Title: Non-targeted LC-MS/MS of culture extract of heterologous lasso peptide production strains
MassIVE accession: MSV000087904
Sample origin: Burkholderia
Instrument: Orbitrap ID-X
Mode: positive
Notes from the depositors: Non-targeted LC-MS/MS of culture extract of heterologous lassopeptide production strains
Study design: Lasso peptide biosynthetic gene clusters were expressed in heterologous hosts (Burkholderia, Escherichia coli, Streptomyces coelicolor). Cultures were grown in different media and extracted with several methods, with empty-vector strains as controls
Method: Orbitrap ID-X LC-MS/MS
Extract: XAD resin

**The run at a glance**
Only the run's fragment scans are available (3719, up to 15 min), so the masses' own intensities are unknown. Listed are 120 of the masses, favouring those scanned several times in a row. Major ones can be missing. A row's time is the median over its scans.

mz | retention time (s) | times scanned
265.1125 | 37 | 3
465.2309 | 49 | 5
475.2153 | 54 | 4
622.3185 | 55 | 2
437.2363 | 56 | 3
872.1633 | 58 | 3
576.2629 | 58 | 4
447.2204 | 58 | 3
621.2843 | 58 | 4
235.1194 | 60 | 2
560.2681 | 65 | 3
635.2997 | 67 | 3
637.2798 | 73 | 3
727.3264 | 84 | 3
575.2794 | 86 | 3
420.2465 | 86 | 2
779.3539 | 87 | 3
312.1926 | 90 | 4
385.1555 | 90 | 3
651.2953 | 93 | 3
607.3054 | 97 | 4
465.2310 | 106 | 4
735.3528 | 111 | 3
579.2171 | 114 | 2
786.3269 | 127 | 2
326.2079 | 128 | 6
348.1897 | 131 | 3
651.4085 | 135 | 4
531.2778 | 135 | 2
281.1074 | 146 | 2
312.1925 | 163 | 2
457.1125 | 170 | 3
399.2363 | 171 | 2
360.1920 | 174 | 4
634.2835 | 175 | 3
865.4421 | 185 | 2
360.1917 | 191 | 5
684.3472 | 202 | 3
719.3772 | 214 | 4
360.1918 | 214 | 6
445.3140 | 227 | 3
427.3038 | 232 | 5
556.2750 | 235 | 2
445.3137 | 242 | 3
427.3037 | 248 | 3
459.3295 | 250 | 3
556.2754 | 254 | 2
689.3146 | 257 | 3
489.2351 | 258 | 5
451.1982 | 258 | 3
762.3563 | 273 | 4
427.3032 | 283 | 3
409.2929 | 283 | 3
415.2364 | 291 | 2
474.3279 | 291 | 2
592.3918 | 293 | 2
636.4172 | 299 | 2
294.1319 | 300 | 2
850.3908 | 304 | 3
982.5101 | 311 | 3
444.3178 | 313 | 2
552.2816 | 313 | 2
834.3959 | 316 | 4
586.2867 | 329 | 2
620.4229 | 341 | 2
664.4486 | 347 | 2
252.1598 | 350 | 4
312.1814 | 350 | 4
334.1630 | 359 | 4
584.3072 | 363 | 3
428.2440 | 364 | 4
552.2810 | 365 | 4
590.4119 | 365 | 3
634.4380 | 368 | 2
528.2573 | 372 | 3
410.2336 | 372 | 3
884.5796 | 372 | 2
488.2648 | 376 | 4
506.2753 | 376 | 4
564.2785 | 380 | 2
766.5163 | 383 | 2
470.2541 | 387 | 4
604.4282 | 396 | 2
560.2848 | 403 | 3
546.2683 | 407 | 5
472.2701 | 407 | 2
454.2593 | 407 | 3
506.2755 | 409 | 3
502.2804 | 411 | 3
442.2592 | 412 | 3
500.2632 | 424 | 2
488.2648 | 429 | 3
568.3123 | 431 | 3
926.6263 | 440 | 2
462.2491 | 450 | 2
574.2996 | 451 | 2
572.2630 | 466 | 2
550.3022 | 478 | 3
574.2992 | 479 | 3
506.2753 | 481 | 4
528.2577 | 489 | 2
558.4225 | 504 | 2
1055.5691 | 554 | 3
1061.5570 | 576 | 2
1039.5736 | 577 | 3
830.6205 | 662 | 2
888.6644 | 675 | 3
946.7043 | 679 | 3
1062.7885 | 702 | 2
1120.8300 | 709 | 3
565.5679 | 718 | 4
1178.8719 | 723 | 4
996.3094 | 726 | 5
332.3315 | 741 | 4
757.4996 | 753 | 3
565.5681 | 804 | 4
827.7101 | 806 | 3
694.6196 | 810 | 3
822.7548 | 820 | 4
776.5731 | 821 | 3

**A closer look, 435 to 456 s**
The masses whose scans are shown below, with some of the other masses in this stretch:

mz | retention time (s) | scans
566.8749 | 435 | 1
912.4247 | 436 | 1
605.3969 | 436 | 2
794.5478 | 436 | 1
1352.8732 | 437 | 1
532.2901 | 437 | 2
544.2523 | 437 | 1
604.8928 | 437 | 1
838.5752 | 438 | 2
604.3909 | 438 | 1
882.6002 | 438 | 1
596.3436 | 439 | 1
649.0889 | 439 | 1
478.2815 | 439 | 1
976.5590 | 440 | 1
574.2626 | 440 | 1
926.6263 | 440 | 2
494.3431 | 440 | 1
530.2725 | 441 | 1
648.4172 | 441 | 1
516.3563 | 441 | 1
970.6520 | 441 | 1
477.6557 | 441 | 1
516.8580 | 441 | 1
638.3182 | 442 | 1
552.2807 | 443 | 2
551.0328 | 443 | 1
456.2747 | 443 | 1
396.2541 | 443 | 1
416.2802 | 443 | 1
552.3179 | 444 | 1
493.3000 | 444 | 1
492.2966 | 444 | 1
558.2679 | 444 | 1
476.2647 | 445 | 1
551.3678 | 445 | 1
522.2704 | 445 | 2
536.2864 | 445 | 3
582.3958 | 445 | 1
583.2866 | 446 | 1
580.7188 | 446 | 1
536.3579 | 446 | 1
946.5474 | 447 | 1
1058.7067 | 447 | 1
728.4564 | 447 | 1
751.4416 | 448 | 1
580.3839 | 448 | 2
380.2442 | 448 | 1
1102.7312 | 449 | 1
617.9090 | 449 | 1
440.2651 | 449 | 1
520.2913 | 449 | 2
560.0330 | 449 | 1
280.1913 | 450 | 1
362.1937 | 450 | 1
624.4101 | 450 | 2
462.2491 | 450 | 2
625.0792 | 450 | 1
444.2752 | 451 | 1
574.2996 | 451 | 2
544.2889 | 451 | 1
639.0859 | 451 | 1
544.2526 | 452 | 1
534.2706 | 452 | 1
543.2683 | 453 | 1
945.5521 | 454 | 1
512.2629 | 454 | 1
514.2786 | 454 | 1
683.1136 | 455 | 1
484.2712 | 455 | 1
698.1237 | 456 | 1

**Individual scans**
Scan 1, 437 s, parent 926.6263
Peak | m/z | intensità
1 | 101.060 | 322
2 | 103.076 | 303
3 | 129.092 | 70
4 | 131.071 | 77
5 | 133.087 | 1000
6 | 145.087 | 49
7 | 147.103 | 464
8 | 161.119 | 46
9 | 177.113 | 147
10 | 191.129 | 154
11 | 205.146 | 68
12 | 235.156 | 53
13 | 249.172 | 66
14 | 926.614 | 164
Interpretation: Low-mass fragments fit 131.071 C6H11O3+, 103.076 C5H11O2+, 101.060 C5H9O2+.

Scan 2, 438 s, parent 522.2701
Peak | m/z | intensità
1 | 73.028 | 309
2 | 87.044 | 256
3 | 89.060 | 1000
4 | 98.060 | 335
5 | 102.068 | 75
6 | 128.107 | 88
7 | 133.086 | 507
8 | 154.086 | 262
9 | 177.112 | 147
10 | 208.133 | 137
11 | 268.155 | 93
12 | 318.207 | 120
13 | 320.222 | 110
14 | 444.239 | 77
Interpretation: Ion formula probably C27H40NO9+.
Peak assignments:
- 444.239: C25H34NO6+ (C2H6O3 lost)
- 320.222: C19H30NO3+
- 318.207: C19H28NO3+
- 268.155: C14H22NO4+
- 208.133: C12H18NO2+
- 177.112: C8H17O4+
- 154.086: C8H12NO2+
- 128.107: C7H14NO+
- 98.060: C5H8NO+
- 89.060: C4H9O2+
- 87.044: C4H7O2+
- 73.028: C3H5O2+

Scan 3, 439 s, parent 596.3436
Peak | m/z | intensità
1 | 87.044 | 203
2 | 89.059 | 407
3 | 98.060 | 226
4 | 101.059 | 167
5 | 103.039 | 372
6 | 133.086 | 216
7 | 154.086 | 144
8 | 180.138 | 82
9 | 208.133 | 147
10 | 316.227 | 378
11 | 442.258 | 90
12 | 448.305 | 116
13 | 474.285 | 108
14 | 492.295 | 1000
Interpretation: Candidate ion formulas, none certain: C31H50NO10+, score 0.80. If C31H50NO10+: fragment formulas: 492.295 C27H42NO7+, 474.285 C27H40NO6+, 448.305 C26H42NO5+, 316.227 C20H30NO2+, 208.133 C12H18NO2+, 180.138 C11H18NO+, 154.086 C8H12NO2+, 103.039 C4H7O3+, 101.059 C5H9O2+, 89.059 C4H9O2+, 87.044 C4H7O2+.

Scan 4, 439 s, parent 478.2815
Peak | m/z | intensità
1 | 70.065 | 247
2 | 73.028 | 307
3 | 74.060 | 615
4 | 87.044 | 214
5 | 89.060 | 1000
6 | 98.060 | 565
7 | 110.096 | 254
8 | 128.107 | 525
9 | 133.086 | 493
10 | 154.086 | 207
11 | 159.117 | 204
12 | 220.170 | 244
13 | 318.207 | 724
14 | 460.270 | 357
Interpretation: The ion is C26H40NO7+.
Peak assignments:
- 460.270: C26H38NO6+ (H2O lost)
- 318.207: C19H28NO3+
- 220.170: C14H22NO+
- 159.117: C12H15+
- 154.086: C8H12NO2+
- 128.107: C7H14NO+
- 110.096: C7H12N+
- 98.060: C5H8NO+
- 87.044: C4H7O2+
- 74.060: C3H8NO+
- 73.028: C3H5O2+
- 70.065: C4H8N+

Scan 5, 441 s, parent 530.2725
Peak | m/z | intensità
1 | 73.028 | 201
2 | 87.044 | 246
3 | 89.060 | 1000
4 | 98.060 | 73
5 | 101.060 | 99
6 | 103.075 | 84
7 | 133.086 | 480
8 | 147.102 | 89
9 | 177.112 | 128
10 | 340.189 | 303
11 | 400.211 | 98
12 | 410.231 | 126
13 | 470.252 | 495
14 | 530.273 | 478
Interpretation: [M+Na]+ of C27H41NO8; probably CC(=O)OC(C)C=CC(=O)NC1CC(C)C(CC=C(C)C=CC2OC(C)(O)CC3(CO3)C2O)OC1C or a near isomer.
Peak assignments:
- 530.273: precursor
- 470.252: C25H37NNaO6+ (C2H4O2 lost)
- 340.189: C19H27NNaO3+
- 147.102: C7H15O3+
- 103.075: C5H11O2+
- 101.060: C5H9O2+
- 98.060: C5H8NO+
- 87.044: C4H7O2+
- 73.028: C3H5O2+
Ranked candidates for C27H41NO8 [M+Na]+:
- CC(=O)OC(C)C=CC(=O)NC1CC(C)C(CC=C(C)C=CC2OC(C)(O)CC3(CO3)C2O)OC1C, p=11%
- other, p=89%

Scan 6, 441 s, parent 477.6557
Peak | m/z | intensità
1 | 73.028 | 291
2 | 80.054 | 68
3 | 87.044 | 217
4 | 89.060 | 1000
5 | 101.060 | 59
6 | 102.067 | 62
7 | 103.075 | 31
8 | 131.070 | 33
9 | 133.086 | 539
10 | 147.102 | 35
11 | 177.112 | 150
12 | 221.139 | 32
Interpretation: Low-mass fragments fit 101.060 C5H9O2+, 89.060 C4H9O2+, 87.044 C4H7O2+, 73.028 C3H5O2+.

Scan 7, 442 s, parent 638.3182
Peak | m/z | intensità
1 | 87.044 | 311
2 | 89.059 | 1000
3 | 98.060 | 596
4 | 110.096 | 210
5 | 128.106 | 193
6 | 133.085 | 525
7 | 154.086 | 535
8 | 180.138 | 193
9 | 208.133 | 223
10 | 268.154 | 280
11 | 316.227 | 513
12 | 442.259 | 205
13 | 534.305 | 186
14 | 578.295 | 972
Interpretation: Likely formula C32H47NO12 ([M+H]+, ion C32H48NO12+).
Peak assignments:
- 578.295: C30H44NO10+ (C2H4O2 lost)
- 534.305: C29H44NO8+
- 442.259: C26H36NO5+
- 316.227: C20H30NO2+
- 268.154: C14H22NO4+
- 208.133: C12H18NO2+
- 180.138: C11H18NO+
- 154.086: C8H12NO2+
- 128.106: C7H14NO+
- 110.096: C7H12N+
- 98.060: C5H8NO+
- 89.059: C4H9O2+
- 87.044: C4H7O2+

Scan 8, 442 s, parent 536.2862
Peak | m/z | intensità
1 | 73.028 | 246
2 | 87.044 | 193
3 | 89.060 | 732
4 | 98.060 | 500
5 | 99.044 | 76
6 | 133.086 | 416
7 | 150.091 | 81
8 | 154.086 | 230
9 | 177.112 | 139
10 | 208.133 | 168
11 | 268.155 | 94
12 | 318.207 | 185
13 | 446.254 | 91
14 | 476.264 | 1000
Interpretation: [M+H]+ of C28H41NO9; a weak lead is Thailanstatin A, CC(=O)OC(C)C=CC(=O)NC1CC(C)C(CC=C(C)C=CC2OC(CC(=O)O)CC3(CO3)C2O)OC1C or something close to it.
Peak assignments:
- 476.264: C26H38NO7+ (C2H4O2 lost)
- 446.254: C25H36NO6+ (C3H6O3 lost)
- 318.207: C19H28NO3+
- 268.155: C14H22NO4+
- 208.133: C12H18NO2+
- 177.112: C8H17O4+
- 154.086: C8H12NO2+
- 150.091: C9H12NO+
- 99.044: C5H7O2+
- 98.060: C5H8NO+
- 89.060: C4H9O2+
- 87.044: C4H7O2+
- 73.028: C3H5O2+
Ranked candidates for C28H41NO9 [M+H]+:
- Thailanstatin A, CC(=O)OC(C)C=CC(=O)NC1CC(C)C(CC=C(C)C=CC2OC(CC(=O)O)CC3(CO3)C2O)OC1C, p=11%
- other, p=89%

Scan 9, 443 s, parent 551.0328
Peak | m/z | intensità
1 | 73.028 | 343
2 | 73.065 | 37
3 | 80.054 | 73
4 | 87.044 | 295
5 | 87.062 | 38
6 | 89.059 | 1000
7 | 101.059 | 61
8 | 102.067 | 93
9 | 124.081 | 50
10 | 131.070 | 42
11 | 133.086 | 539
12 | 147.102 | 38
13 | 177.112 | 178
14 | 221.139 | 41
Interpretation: Low-mass fragments fit 89.059 C4H9O2+, 87.044 C4H7O2+, 73.028 C3H5O2+.

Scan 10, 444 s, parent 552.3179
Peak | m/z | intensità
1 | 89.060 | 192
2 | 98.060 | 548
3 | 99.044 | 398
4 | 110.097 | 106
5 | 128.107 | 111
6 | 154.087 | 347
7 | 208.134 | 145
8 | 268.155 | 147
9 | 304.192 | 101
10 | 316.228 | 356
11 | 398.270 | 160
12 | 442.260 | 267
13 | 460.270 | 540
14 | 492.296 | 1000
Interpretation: [M+H]+ of C29H45NO9; a weak lead is COC(=O)CC1CC(C)(O)C(O)C(C=CC(C)=CCC2OC(C)C(NC(=O)C=CC(C)OC(C)=O)CC2C)O1 or something close to it.
Peak assignments:
- 492.296: C27H42NO7+ (C2H4O2 lost)
- 460.270: C26H38NO6+ (C3H8O3 lost)
- 442.260: C26H36NO5+
- 398.270: C25H36NO3+
- 316.228: C20H30NO2+
- 304.192: C18H26NO3+
- 268.155: C14H22NO4+
- 208.134: C12H18NO2+
- 154.087: C8H12NO2+
- 128.107: C7H14NO+
- 110.097: C7H12N+
- 99.044: C5H7O2+
- 98.060: C5H8NO+
- 89.060: C4H9O2+

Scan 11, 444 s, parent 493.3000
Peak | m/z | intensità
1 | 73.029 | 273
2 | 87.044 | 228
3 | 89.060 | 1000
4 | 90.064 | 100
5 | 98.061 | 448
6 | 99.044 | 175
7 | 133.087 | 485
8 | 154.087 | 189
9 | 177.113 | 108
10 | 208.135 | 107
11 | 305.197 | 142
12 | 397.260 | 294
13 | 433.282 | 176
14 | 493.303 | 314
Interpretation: Low-mass fragments fit 99.044 C5H7O2+, 98.061 C5H8NO+, 89.060 C4H9O2+, 87.044 C4H7O2+, 73.029 C3H5O2+.

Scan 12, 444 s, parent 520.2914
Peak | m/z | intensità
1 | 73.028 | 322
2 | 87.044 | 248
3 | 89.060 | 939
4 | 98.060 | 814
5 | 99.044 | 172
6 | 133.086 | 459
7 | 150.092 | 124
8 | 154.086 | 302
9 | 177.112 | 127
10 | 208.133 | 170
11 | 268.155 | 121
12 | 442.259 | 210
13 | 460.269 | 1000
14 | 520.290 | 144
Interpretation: The ion is C28H42NO8+.
Peak assignments:
- 520.290: precursor
- 460.269: C26H38NO6+ (C2H4O2 lost)
- 442.259: C26H36NO5+ (C2H6O3 lost)
- 268.155: C14H22NO4+
- 208.133: C12H18NO2+
- 154.086: C8H12NO2+
- 150.092: C9H12NO+
- 99.044: C5H7O2+
- 98.060: C5H8NO+
- 87.044: C4H7O2+
- 73.028: C3H5O2+

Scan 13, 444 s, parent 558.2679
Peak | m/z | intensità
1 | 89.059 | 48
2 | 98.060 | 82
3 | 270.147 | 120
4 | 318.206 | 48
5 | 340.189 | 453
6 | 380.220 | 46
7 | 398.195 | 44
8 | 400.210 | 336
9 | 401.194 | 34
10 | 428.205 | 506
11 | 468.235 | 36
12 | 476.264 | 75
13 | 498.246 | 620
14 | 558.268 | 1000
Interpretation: [M+Na]+ of C28H41NO9; a weak lead is Thailanstatin A, CC(=O)OC(C)C=CC(=O)NC1CC(C)C(CC=C(C)C=CC2OC(CC(=O)O)CC3(CO3)C2O)OC1C or something close to it.
Peak assignments:
- 558.268: precursor
- 498.246: C26H37NNaO7+ (C2H4O2 lost)
- 468.235: C25H35NNaO6+ (C3H6O3 lost)
- 400.210: C21H31NNaO5+
- 398.195: C21H29NNaO5+
- 380.220: C22H31NNaO3+
- 340.189: C19H27NNaO3+
- 318.206: C19H28NO3+
- 270.147: C15H21NNaO2+
- 98.060: C5H8NO+
- 89.059: C4H9O2+
Ranked candidates for C28H41NO9 [M+Na]+:
- Thailanstatin A, CC(=O)OC(C)C=CC(=O)NC1CC(C)C(CC=C(C)C=CC2OC(CC(=O)O)CC3(CO3)C2O)OC1C, p=23%
- CC(=O)OC(C)C=CC(=O)NC1CCC(CC=C(C)C=CC2OC(CC(=O)CO)CC3(CO3)C2O)OC1C, p=5%
- CC(=O)OC(C)C=CC(=O)NC1CC(C)C(CC=C(C)C=CC2CC3(CO3)CC(O)(CC(=O)O)O2)OC1C, p=4%
- other, p=68%

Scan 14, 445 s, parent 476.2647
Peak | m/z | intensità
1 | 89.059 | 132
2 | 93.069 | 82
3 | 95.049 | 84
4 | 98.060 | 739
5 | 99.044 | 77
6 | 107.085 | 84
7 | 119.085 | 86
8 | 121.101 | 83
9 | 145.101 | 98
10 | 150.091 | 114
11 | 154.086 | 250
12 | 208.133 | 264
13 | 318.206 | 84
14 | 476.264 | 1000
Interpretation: The ion is C26H38NO7+. Possibly formed in the source.
Peak assignments:
- 476.264: precursor
- 318.206: C19H28NO3+
- 208.133: C12H18NO2+
- 154.086: C8H12NO2+
- 150.091: C9H12NO+
- 145.101: C11H13+
- 121.101: C9H13+
- 119.085: C9H11+
- 107.085: C8H11+
- 99.044: C5H7O2+
- 98.060: C5H8NO+
- 95.049: C6H7O+
- 93.069: C7H9+

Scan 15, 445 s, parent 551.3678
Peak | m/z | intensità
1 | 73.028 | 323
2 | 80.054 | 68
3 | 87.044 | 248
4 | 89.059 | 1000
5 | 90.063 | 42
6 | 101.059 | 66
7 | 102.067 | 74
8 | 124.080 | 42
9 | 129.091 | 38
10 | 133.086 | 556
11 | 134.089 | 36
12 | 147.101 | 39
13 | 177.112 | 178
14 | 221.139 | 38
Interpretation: Candidate ion formulas, none certain: C30H51N2O7+, score 0.13. Low-mass fragments fit 89.059 C4H9O2+, 87.044 C4H7O2+, 73.028 C3H5O2+.

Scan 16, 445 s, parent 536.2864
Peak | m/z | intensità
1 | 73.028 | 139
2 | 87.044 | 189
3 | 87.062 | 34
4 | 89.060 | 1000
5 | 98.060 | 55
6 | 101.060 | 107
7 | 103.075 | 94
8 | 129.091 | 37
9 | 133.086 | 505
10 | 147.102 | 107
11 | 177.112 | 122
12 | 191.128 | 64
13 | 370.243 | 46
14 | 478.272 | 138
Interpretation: The ion is C28H42NO9+.
Peak assignments:
- 370.243: C16H36NO8+
- 191.128: C9H19O4+
- 177.112: C8H17O4+
- 147.102: C7H15O3+
- 103.075: C5H11O2+
- 101.060: C5H9O2+
- 98.060: C5H8NO+
- 89.060: C4H9O2+
- 87.044: C4H7O2+
- 73.028: C3H5O2+

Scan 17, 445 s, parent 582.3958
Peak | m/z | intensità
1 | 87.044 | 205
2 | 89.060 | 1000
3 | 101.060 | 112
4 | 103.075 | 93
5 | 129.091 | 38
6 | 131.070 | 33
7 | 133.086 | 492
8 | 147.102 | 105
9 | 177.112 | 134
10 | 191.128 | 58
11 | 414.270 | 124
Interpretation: Low-mass fragments fit 147.102 C7H15O3+, 103.075 C5H11O2+, 101.060 C5H9O2+, 89.060 C4H9O2+, 87.044 C4H7O2+.

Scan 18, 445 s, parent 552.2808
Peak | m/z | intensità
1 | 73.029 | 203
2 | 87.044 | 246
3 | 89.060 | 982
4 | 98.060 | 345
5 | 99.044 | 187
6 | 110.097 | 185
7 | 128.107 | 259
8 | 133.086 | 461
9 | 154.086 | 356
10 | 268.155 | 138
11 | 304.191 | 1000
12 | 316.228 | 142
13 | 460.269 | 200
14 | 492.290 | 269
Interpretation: Likely formula C28H41NO10 ([M+H]+, ion C28H42NO10+).
Peak assignments:
- 460.269: C26H38NO6+ (C2H4O4 lost)
- 316.228: C20H30NO2+
- 304.191: C18H26NO3+
- 268.155: C14H22NO4+
- 154.086: C8H12NO2+
- 128.107: C7H14NO+
- 110.097: C7H12N+
- 99.044: C5H7O2+
- 98.060: C5H8NO+
- 89.060: C4H9O2+
- 87.044: C4H7O2+
- 73.029: C3H5O2+

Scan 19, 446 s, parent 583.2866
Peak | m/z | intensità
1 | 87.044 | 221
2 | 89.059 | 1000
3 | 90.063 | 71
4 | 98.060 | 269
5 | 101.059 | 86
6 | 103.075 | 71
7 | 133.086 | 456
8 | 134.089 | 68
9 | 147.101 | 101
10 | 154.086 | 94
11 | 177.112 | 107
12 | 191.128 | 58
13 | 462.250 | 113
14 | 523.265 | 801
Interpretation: Candidate ion formulas, none certain: C28H43N2O11+, score 0.18. Neutral losses: C2H4O2 to 523.265. Low-mass fragments fit 89.059 C4H9O2+, 87.044 C4H7O2+.

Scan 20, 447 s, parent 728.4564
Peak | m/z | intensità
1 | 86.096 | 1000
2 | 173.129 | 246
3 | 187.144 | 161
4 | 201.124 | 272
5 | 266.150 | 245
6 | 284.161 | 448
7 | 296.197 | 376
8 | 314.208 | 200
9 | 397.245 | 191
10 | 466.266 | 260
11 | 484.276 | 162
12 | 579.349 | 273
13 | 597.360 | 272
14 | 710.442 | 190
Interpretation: Low-mass fragments fit 173.129 C8H17N2O2+, 86.096 C5H12N+.

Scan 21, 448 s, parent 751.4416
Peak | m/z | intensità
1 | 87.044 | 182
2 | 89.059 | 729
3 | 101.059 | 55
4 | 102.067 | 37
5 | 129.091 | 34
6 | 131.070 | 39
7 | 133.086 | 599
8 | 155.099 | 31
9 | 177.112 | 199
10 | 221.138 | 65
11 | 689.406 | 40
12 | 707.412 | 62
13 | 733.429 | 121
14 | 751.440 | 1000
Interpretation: Candidate ion formulas, none certain: C42H64NaO10+, score 0.50. Neutral losses: H2O to 733.429. Low-mass fragments fit 89.059 C4H9O2+, 87.044 C4H7O2+.

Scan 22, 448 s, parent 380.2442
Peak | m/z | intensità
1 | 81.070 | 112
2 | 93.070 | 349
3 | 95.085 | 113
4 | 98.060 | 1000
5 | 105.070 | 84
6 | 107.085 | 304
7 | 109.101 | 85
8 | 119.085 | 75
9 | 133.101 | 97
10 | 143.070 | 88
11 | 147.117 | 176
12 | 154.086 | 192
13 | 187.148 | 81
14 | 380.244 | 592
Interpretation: The ion is C21H34NO5+.
Peak assignments:
- 380.244: precursor
- 187.148: C14H19+
- 154.086: C8H12NO2+
- 147.117: C11H15+
- 143.070: C7H11O3+
- 119.085: C9H11+
- 109.101: C8H13+
- 107.085: C8H11+
- 105.070: C8H9+
- 98.060: C5H8NO+
- 95.085: C7H11+
- 93.070: C7H9+
- 81.070: C6H9+

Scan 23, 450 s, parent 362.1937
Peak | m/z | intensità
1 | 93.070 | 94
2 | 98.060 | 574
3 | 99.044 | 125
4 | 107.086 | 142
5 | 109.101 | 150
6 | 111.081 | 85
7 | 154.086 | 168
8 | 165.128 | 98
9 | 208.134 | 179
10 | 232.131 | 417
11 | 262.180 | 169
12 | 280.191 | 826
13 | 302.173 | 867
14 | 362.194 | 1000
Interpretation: Likely formula C18H29NO5 ([M+Na]+, ion C18H29NNaO5+). This ion alone may not settle the call.
Peak assignments:
- 362.194: precursor
- 302.173: C16H25NNaO3+ (C2H4O2 lost)
- 280.191: C16H26NO3+ (C2H3NaO2 lost)
- 262.180: C16H24NO2+
- 232.131: C12H19NNaO2+
- 208.134: C12H18NO2+
- 165.128: C11H17O+
- 154.086: C8H12NO2+
- 111.081: C7H11O+
- 109.101: C8H13+
- 107.086: C8H11+
- 99.044: C5H7O2+
- 98.060: C5H8NO+
- 93.070: C7H9+

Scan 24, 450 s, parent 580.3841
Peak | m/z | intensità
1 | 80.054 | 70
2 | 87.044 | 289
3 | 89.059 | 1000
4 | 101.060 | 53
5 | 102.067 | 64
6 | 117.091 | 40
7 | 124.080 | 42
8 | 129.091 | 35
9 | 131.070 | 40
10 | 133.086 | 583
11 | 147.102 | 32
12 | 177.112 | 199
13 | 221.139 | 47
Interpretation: Candidate ion formulas, none certain: C32H54NO8+, score 0.36. Low-mass fragments fit 101.060 C5H9O2+, 89.059 C4H9O2+, 87.044 C4H7O2+.

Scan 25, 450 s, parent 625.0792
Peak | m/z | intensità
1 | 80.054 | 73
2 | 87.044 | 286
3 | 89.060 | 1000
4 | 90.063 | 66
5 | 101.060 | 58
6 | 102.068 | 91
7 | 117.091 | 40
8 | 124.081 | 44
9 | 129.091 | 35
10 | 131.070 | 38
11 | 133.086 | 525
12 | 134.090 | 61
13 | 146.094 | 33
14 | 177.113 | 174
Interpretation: Low-mass fragments fit 101.060 C5H9O2+, 89.060 C4H9O2+, 87.044 C4H7O2+.

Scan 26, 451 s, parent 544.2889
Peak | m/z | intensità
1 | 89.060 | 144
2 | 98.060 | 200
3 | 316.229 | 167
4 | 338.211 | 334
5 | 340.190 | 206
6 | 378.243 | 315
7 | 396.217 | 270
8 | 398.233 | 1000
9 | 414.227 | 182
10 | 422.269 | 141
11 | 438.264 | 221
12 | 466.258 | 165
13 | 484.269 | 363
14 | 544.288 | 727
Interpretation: Likely formula C28H43NO8 ([M+Na]+, ion C28H43NNaO8+).
Peak assignments:
- 544.288: precursor
- 438.264: C27H36NO4+
- 422.269: C27H36NO3+
- 414.227: C24H32NO5+
- 398.233: C24H32NO4+
- 378.243: C25H32NO2+
- 316.229: C20H30NO2+
- 98.060: C5H8NO+

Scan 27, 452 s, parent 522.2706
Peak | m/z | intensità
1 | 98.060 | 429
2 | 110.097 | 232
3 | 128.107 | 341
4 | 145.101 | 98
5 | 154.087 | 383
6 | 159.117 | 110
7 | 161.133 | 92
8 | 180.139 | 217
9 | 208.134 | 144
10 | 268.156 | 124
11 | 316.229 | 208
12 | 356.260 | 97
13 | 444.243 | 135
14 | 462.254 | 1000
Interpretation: Likely formula C27H39NO9 ([M+H]+, ion C27H40NO9+).
Peak assignments:
- 356.260: C23H34NO2+
- 208.134: C12H18NO2+
- 180.139: C11H18NO+
- 161.133: C12H17+
- 159.117: C12H15+
- 154.087: C8H12NO2+
- 145.101: C11H13+
- 128.107: C7H14NO+
- 110.097: C7H12N+
- 98.060: C5H8NO+

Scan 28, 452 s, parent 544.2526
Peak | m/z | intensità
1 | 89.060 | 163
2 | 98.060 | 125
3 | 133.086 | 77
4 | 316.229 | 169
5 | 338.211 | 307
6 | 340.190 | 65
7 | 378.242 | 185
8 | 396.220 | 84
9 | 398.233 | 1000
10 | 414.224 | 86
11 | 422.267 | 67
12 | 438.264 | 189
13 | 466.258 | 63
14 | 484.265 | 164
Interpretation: Likely formula C27H39NO9 ([M+Na]+, ion C27H39NNaO9+). This ion alone may not settle the call.
Peak assignments:
- 466.258: C26H37NNaO5+ (CH2O4 lost)
- 422.267: C25H37NNaO3+
- 414.224: C22H33NNaO5+
- 398.233: C24H32NO4+
- 316.229: C20H30NO2+
- 98.060: C5H8NO+
- 89.060: C4H9O2+

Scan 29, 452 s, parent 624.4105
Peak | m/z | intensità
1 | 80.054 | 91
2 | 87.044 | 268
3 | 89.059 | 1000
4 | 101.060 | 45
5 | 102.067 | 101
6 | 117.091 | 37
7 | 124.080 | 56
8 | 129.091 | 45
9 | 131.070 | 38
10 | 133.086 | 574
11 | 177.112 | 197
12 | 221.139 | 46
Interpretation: Candidate ion formulas, none certain: C34H58NO9+, score 0.36. Low-mass fragments fit 89.059 C4H9O2+, 87.044 C4H7O2+.

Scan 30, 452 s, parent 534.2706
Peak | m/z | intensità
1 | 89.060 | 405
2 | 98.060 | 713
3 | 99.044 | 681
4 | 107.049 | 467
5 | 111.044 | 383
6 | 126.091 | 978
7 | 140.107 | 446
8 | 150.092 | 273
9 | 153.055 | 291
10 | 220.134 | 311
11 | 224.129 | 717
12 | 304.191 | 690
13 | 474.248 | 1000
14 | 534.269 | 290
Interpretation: The ion is C28H40NO9+.
Peak assignments:
- 534.269: precursor
- 474.248: C26H36NO7+ (C2H4O2 lost)
- 304.191: C18H26NO3+
- 224.129: C12H18NO3+
- 220.134: C13H18NO2+
- 153.055: C8H9O3+
- 150.092: C9H12NO+
- 140.107: C8H14NO+
- 126.091: C7H12NO+
- 111.044: C6H7O2+
- 107.049: C7H7O+
- 99.044: C5H7O2+
- 98.060: C5H8NO+
- 89.060: C4H9O2+

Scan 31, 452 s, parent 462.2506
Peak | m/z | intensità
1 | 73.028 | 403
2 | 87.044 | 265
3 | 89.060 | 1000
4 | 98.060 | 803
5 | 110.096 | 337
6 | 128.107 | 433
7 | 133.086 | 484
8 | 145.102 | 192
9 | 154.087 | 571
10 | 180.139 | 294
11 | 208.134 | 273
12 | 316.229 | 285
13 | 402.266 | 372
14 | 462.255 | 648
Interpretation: Low-mass fragments fit 154.087 C8H12NO2+, 145.102 C11H13+, 128.107 C7H14NO+, 110.096 C7H12N+, 98.060 C5H8NO+, 89.060 C4H9O2+, 87.044 C4H7O2+, 73.028 C3H5O2+.

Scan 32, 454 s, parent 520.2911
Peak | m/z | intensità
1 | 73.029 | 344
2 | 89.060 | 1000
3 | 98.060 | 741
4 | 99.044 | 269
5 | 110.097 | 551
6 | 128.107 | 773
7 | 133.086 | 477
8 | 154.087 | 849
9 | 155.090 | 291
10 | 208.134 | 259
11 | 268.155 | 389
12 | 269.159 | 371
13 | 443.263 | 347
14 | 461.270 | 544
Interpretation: Likely formula C28H41NO8 ([M+H]+, ion C28H42NO8+).
Peak assignments:
- 443.263: C23H39O8+ (C5H3N lost)
- 269.159: C11H25O7+
- 268.155: C14H22NO4+
- 208.134: C12H18NO2+
- 154.087: C8H12NO2+
- 128.107: C7H14NO+
- 110.097: C7H12N+
- 99.044: C5H7O2+
- 98.060: C5H8NO+
- 73.029: C3H5O2+

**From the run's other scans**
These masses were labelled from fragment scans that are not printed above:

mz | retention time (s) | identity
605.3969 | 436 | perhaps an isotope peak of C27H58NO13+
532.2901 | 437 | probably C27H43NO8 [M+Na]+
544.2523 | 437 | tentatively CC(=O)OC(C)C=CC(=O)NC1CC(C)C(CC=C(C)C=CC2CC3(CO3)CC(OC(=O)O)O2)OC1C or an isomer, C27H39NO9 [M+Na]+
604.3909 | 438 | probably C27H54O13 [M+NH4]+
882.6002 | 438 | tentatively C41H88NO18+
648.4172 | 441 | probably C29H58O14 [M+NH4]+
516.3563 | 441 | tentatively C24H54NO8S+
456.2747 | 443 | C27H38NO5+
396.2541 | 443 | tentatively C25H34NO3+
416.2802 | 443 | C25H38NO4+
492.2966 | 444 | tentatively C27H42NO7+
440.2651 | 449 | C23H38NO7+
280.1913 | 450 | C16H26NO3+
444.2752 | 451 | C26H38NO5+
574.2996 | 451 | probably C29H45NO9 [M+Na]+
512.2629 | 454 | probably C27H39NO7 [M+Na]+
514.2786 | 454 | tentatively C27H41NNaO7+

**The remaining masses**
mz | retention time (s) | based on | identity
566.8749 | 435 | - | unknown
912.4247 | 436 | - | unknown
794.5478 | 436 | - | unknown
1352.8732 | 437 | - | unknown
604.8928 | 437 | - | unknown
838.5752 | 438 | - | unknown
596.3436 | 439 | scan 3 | unknown
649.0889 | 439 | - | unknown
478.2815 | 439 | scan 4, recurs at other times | C26H40NO7+ (perhaps background, or a peak's tail)
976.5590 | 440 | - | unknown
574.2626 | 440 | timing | probably [M+Na]+ of the molecule that gives 552.2807 (C28H41NO10)
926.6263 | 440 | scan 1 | unknown
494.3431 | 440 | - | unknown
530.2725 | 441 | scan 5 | likely CC(=O)OC(C)C=CC(=O)NC1CC(C)C(CC=C(C)C=CC2OC(C)(O)CC3(CO3)C2O)OC1C or an isomer, C27H41NO8 [M+Na]+
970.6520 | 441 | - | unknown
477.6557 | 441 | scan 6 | unknown
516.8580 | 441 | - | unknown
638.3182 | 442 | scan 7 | probably C32H47NO12 [M+H]+
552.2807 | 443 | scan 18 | probably C28H41NO10 [M+H]+
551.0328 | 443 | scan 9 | unknown
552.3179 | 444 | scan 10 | tentatively COC(=O)CC1CC(C)(O)C(O)C(C=CC(C)=CCC2OC(C)C(NC(=O)C=CC(C)OC(C)=O)CC2C)O1 or an isomer, C29H45NO9 [M+H]+
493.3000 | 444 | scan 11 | unknown
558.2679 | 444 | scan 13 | tentatively Thailanstatin A or an isomer, C28H41NO9 [M+Na]+
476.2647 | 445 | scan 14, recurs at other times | C26H38NO7+ (perhaps background, or a peak's tail)
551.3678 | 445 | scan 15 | unknown
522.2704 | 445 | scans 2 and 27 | probably C27H39NO9 [M+H]+
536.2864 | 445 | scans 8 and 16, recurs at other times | tentatively Thailanstatin A or an isomer, C28H41NO9 [M+H]+ (perhaps background, or a peak's tail)
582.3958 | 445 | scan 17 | unknown
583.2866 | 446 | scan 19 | unknown
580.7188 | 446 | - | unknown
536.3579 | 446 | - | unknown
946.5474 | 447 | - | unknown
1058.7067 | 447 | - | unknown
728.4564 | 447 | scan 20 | unknown
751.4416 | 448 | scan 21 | unknown
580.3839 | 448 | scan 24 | unknown
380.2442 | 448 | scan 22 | C21H34NO5+
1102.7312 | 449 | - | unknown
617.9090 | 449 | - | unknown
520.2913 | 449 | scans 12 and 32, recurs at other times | probably C28H41NO8 [M+H]+ (perhaps background, or a peak's tail)
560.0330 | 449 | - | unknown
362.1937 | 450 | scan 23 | probably C18H29NO5 [M+Na]+
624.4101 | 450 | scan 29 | unknown
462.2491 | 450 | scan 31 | unknown
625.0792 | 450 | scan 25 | unknown
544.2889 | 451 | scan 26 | probably C28H43NO8 [M+Na]+
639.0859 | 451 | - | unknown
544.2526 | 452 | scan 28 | probably C27H39NO9 [M+Na]+
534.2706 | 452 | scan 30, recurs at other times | C28H40NO9+ (perhaps background, or a peak's tail)
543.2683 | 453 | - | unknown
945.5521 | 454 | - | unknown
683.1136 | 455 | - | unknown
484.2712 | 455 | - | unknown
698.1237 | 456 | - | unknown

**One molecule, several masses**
- At 443 s, 2 masses probably come from one molecule, C28H41NO10: 552.2807 [M+H]+ and 574.2626 [M+Na]+.